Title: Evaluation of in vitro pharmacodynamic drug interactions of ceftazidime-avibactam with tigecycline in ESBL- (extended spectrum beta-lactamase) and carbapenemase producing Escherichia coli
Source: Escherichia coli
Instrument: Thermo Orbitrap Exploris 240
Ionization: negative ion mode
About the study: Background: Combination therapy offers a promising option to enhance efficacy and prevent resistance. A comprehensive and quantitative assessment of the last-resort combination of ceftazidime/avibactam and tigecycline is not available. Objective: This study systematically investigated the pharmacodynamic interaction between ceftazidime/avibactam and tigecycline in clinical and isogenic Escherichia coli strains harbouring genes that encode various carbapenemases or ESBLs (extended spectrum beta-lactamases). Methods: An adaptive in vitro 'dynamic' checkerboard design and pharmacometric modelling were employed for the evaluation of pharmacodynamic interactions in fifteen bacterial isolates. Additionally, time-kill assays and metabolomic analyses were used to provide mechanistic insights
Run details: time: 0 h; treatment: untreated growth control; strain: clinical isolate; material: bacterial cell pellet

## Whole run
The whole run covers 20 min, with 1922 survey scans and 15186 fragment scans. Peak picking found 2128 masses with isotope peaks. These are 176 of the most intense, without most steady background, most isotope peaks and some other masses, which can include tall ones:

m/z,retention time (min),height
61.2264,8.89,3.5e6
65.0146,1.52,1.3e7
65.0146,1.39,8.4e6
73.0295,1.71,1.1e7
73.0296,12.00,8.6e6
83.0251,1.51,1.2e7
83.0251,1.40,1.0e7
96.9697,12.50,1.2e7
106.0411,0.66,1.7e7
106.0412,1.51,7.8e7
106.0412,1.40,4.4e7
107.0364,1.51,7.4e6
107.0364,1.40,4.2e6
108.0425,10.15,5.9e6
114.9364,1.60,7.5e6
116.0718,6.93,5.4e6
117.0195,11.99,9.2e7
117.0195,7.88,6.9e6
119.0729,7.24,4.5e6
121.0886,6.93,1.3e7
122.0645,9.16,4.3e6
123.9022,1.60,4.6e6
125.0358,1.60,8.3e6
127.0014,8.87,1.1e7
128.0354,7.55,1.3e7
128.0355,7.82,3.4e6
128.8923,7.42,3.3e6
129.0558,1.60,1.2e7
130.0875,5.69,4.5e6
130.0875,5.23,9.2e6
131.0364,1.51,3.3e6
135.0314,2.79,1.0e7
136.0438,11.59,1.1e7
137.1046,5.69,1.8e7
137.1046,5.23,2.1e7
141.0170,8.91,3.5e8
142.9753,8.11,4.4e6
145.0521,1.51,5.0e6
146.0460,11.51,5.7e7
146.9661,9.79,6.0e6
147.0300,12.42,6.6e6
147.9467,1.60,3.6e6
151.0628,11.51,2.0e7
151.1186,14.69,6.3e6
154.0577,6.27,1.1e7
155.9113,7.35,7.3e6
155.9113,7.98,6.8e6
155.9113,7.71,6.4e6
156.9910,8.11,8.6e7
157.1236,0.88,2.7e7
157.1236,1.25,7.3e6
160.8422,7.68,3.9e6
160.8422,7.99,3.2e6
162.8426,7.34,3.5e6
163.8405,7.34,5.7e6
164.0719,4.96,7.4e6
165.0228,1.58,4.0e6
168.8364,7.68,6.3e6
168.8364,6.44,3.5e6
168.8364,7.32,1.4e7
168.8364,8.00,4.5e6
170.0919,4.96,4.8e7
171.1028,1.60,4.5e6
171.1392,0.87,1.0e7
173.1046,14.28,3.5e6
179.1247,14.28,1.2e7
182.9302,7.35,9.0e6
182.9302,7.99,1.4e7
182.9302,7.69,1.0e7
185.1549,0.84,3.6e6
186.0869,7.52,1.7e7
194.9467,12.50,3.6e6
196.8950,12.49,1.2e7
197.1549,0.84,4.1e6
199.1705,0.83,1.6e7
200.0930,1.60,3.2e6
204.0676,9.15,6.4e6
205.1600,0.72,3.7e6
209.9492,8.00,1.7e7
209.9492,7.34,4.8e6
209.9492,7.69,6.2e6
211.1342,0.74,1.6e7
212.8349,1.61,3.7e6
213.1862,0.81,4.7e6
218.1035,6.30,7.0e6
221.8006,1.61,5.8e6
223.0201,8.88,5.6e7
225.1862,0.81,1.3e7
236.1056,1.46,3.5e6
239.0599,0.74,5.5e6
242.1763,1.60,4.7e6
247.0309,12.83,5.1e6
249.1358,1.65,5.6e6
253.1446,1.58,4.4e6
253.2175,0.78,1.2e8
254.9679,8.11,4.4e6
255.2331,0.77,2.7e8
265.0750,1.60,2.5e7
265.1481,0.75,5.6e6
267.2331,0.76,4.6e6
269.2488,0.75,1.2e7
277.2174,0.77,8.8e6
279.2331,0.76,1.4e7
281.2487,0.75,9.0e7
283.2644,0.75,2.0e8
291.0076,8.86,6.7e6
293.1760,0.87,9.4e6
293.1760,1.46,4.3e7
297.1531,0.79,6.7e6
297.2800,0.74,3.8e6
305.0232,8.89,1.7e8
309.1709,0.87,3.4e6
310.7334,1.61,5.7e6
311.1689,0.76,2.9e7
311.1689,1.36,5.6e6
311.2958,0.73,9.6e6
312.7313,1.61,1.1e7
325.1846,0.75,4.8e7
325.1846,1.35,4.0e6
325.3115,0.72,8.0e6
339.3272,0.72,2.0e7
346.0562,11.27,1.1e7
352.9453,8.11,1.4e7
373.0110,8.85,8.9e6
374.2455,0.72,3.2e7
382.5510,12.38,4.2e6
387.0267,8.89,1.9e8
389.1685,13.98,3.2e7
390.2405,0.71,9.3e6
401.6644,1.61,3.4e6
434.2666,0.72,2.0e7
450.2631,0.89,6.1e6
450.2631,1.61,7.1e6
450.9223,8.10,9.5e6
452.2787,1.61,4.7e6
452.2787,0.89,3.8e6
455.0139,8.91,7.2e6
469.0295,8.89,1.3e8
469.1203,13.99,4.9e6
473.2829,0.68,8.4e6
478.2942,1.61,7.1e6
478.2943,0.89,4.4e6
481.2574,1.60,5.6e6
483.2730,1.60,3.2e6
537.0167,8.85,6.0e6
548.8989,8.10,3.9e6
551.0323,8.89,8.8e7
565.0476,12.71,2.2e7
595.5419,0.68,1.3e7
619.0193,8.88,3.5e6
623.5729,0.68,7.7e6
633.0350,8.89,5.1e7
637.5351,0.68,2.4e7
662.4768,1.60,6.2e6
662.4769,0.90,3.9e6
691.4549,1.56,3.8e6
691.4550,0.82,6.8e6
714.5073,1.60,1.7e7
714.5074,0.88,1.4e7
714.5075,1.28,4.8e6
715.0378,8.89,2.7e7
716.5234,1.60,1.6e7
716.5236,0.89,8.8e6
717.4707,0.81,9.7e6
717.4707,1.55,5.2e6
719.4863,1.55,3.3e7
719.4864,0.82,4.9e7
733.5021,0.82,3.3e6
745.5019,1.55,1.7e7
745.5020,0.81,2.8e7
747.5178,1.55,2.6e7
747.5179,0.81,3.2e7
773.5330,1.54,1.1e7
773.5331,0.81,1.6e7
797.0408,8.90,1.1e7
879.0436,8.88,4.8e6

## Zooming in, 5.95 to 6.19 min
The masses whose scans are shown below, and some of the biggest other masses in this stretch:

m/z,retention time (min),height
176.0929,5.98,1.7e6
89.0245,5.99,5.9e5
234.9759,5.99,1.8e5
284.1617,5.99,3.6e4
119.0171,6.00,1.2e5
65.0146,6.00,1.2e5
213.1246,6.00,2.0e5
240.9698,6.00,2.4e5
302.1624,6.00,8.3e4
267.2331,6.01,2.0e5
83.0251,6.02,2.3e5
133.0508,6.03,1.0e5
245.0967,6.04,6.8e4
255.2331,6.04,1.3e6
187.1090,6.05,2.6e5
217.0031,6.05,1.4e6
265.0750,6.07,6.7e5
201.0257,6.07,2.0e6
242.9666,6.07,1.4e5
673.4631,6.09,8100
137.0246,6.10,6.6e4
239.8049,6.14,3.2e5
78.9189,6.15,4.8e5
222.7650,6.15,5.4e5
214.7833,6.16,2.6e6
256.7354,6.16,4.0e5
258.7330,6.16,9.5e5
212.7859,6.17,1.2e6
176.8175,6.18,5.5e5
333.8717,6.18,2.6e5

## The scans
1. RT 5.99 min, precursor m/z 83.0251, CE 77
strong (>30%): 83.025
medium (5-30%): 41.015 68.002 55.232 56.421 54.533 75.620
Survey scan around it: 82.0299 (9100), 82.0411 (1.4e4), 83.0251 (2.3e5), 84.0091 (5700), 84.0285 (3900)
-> C3H3N2O-; most likely C3H4N2O as [M-H]-. No structure assigned.
Fragment ions:
  68.002 C2N2O-•
  83.025 C3H3N2O- precursor
Candidates for C3H4N2O [M-H]-, with the chance of each:
  N-cyanoacetamide, CC(=O)NC#N (0.39)
  none of these (0.61)

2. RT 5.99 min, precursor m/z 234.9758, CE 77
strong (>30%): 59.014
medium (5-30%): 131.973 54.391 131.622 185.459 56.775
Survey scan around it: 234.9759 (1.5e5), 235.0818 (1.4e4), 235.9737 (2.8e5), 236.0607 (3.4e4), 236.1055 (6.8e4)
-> Reads as inorganic or metal-containing ion. A better scan would help confirm this.

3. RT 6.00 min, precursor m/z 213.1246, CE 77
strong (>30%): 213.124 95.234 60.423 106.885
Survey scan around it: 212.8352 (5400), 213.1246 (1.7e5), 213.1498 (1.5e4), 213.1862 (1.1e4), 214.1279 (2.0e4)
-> The ion is C10H17N2O3-. A better scan would help confirm this. Some main peaks are unassigned, so the spectrum may be mixed.

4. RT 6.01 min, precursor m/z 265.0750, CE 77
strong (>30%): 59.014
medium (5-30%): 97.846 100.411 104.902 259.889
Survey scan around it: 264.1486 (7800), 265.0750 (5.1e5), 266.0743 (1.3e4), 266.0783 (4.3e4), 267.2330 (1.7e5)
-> Tentative composition C10H17O6S-. A better scan would help confirm this.
Fragment ions:
  59.014 C2H3O2-

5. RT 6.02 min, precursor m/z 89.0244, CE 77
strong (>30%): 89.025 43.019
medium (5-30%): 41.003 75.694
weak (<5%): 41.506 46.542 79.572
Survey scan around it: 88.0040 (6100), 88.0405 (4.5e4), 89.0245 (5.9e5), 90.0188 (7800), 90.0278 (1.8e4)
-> The ion is C3H5O3-.
Fragment ions:
  41.003 C2HO- (loss of CH4O2)
  43.019 C2H3O- (loss of CH2O2)
  89.025 C3H5O3- precursor

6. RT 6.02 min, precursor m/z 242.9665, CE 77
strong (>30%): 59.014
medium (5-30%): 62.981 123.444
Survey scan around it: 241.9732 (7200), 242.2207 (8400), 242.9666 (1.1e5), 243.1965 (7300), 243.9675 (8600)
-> C9H8BrO3-; most likely C9H9BrO3 as [M-H]-. No structure assigned. A better scan would help confirm this.
Fragment ions:
  59.014 C2H3O2-
Candidates for C9H9BrO3 [M-H]-, with the chance of each:
  (3-bromo-4-hydroxyphenyl)methyl acetate, CC(=O)OCc1ccc(O)c(Br)c1 (0.15)
  (3-bromo-2-hydroxyphenyl)methyl acetate, CC(=O)OCc1cccc(Br)c1O (0.03)
  none of these (0.82)

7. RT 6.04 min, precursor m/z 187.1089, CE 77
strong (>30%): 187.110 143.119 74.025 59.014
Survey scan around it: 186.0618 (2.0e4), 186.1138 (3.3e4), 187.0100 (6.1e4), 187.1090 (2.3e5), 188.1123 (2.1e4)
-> C8H15N2O3-; most likely C8H16N2O3 as [M-H]-. No structure assigned. Class: Carboxylic acids and derivatives.
Fragment ions:
  59.014 C2H3O2-
  74.025 C2H4NO2-
  143.119 C7H15N2O- (loss of CO2)
  187.110 C8H15N2O3- precursor

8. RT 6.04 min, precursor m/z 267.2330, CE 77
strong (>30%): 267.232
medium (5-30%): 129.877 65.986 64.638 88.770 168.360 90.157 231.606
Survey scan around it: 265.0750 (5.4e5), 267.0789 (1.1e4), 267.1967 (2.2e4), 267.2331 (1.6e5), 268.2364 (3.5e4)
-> Tentative composition C17H31O2-. A better scan would help confirm this.

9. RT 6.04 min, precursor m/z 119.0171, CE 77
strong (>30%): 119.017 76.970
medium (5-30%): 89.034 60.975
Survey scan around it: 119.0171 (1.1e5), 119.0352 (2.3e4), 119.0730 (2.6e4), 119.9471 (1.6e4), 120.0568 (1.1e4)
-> The ion is C4H7O2S-. A better scan would help confirm this.
Fragment ions:
  60.975 CHOS- (loss of C3H6O)
  76.970 CHO2S- (loss of C3H6)
  119.017 C4H7O2S- precursor

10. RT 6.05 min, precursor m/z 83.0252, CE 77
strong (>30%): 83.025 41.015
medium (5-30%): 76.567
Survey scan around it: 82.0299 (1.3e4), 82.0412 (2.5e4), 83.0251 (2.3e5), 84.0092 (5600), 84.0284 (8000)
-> C3H3N2O-; most likely C3H4N2O as [M-H]-. No structure assigned. A better scan would help confirm this.
Candidates for C3H4N2O [M-H]-, with the chance of each:
  N-cyanoacetamide, CC(=O)NC#N (0.41)
  none of these (0.59)

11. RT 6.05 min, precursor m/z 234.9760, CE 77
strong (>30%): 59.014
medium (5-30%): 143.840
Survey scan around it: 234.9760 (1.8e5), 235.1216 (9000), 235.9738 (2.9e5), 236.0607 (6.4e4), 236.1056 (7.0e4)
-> Reads as inorganic or metal-containing ion. A better scan would help confirm this.

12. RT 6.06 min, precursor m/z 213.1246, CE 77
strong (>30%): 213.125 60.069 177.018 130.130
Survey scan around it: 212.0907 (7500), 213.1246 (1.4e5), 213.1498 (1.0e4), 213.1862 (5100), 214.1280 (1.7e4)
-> Tentative composition C10H17N2O3-.

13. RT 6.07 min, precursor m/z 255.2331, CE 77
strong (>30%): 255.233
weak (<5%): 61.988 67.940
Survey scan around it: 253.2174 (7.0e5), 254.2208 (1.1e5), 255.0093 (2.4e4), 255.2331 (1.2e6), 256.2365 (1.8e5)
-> The ion is C16H31O2-. A better scan would help confirm this.

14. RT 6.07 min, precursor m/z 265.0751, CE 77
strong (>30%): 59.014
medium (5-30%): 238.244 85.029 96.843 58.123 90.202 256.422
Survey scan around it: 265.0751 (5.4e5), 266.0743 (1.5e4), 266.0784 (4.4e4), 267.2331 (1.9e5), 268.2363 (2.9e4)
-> Tentative composition C10H17O6S-. A better scan would help confirm this. Some main peaks are unassigned, so the spectrum may be mixed.

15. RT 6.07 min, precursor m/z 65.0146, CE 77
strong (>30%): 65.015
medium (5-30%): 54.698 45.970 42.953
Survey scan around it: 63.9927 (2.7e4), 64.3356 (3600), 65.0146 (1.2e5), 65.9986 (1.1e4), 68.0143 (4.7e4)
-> Tentative composition C3HN2-. A better scan would help confirm this.

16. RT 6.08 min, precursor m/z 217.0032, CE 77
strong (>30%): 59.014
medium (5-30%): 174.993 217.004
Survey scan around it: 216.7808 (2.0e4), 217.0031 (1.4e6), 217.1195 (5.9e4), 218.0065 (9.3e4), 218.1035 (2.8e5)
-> Mass differences fit C2H2O to 174.993. Ranked ion formulas (unconfirmed): C4H11O6P2- 0.19. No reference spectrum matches.

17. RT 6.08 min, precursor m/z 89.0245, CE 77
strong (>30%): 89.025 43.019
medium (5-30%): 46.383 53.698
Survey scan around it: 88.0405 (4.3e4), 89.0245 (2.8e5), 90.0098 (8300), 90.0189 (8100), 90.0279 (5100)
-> The ion is C3H5O3-. A better scan would help confirm this.
Fragment ions:
  43.019 C2H3O- (loss of CH2O2)
  89.025 C3H5O3- precursor

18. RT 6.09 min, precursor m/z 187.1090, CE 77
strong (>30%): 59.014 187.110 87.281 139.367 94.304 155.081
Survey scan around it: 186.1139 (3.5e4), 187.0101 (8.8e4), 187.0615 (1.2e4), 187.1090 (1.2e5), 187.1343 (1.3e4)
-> The ion is C8H15N2O3-. A better scan would help confirm this.

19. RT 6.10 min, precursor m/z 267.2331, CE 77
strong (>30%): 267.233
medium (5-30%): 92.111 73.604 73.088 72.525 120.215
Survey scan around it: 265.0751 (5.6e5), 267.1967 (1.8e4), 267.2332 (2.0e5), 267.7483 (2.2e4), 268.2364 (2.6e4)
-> The ion is C17H31O2-. A better scan would help confirm this.

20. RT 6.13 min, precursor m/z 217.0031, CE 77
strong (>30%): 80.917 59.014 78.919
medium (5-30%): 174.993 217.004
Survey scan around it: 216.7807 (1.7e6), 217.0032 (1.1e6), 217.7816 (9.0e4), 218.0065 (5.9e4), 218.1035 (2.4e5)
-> Formula: undetermined. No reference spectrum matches. The spectrum may be mixed.

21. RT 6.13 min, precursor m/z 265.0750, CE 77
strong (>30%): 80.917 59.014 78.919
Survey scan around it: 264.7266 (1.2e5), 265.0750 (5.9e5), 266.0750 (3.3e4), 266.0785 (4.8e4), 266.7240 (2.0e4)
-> Tentative composition C10H17O6S-. A better scan would help confirm this. Some main peaks are unassigned, so the spectrum may be mixed.

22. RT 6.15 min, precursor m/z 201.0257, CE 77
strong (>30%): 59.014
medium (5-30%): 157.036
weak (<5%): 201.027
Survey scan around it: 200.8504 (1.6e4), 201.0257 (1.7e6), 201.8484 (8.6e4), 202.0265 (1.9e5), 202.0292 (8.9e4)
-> Ranked ion formulas (unconfirmed): C5H13O4S2- 0.12. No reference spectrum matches.

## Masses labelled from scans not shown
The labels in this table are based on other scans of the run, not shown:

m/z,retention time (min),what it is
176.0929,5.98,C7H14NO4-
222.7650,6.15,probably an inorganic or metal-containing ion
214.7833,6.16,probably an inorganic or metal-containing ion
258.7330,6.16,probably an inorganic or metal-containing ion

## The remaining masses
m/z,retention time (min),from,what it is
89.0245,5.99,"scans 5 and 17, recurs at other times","C3H5O3- (perhaps background, or a peak's tail)"
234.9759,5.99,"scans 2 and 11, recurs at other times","probably an inorganic or metal-containing ion (perhaps background, or a peak's tail)"
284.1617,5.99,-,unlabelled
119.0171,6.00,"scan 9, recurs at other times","probably C4H7O2S- (perhaps background, or a peak's tail)"
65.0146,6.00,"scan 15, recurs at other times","tentatively C3HN2- (perhaps background, or a peak's tail)"
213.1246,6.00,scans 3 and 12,probably C10H17N2O3- (the spectrum may be mixed)
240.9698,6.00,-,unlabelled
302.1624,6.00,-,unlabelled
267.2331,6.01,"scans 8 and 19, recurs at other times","tentatively C17H31O2- (perhaps background, or a peak's tail)"
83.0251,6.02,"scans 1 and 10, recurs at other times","probably C3H4N2O [M-H]- (perhaps background, or a peak's tail)"
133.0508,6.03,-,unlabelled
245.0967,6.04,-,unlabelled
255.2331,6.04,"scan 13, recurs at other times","probably C16H31O2- (perhaps background, or a peak's tail)"
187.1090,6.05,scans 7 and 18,probably C8H16N2O3 [M-H]-
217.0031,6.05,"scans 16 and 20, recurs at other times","unlabelled (perhaps background, or a peak's tail)"
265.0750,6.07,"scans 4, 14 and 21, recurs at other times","tentatively C10H17O6S- (perhaps background, or a peak's tail)"
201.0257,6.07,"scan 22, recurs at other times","unlabelled (perhaps background, or a peak's tail)"
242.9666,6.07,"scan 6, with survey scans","probably an isotope peak of 240.9698, and not the ion that its scan alone suggests"
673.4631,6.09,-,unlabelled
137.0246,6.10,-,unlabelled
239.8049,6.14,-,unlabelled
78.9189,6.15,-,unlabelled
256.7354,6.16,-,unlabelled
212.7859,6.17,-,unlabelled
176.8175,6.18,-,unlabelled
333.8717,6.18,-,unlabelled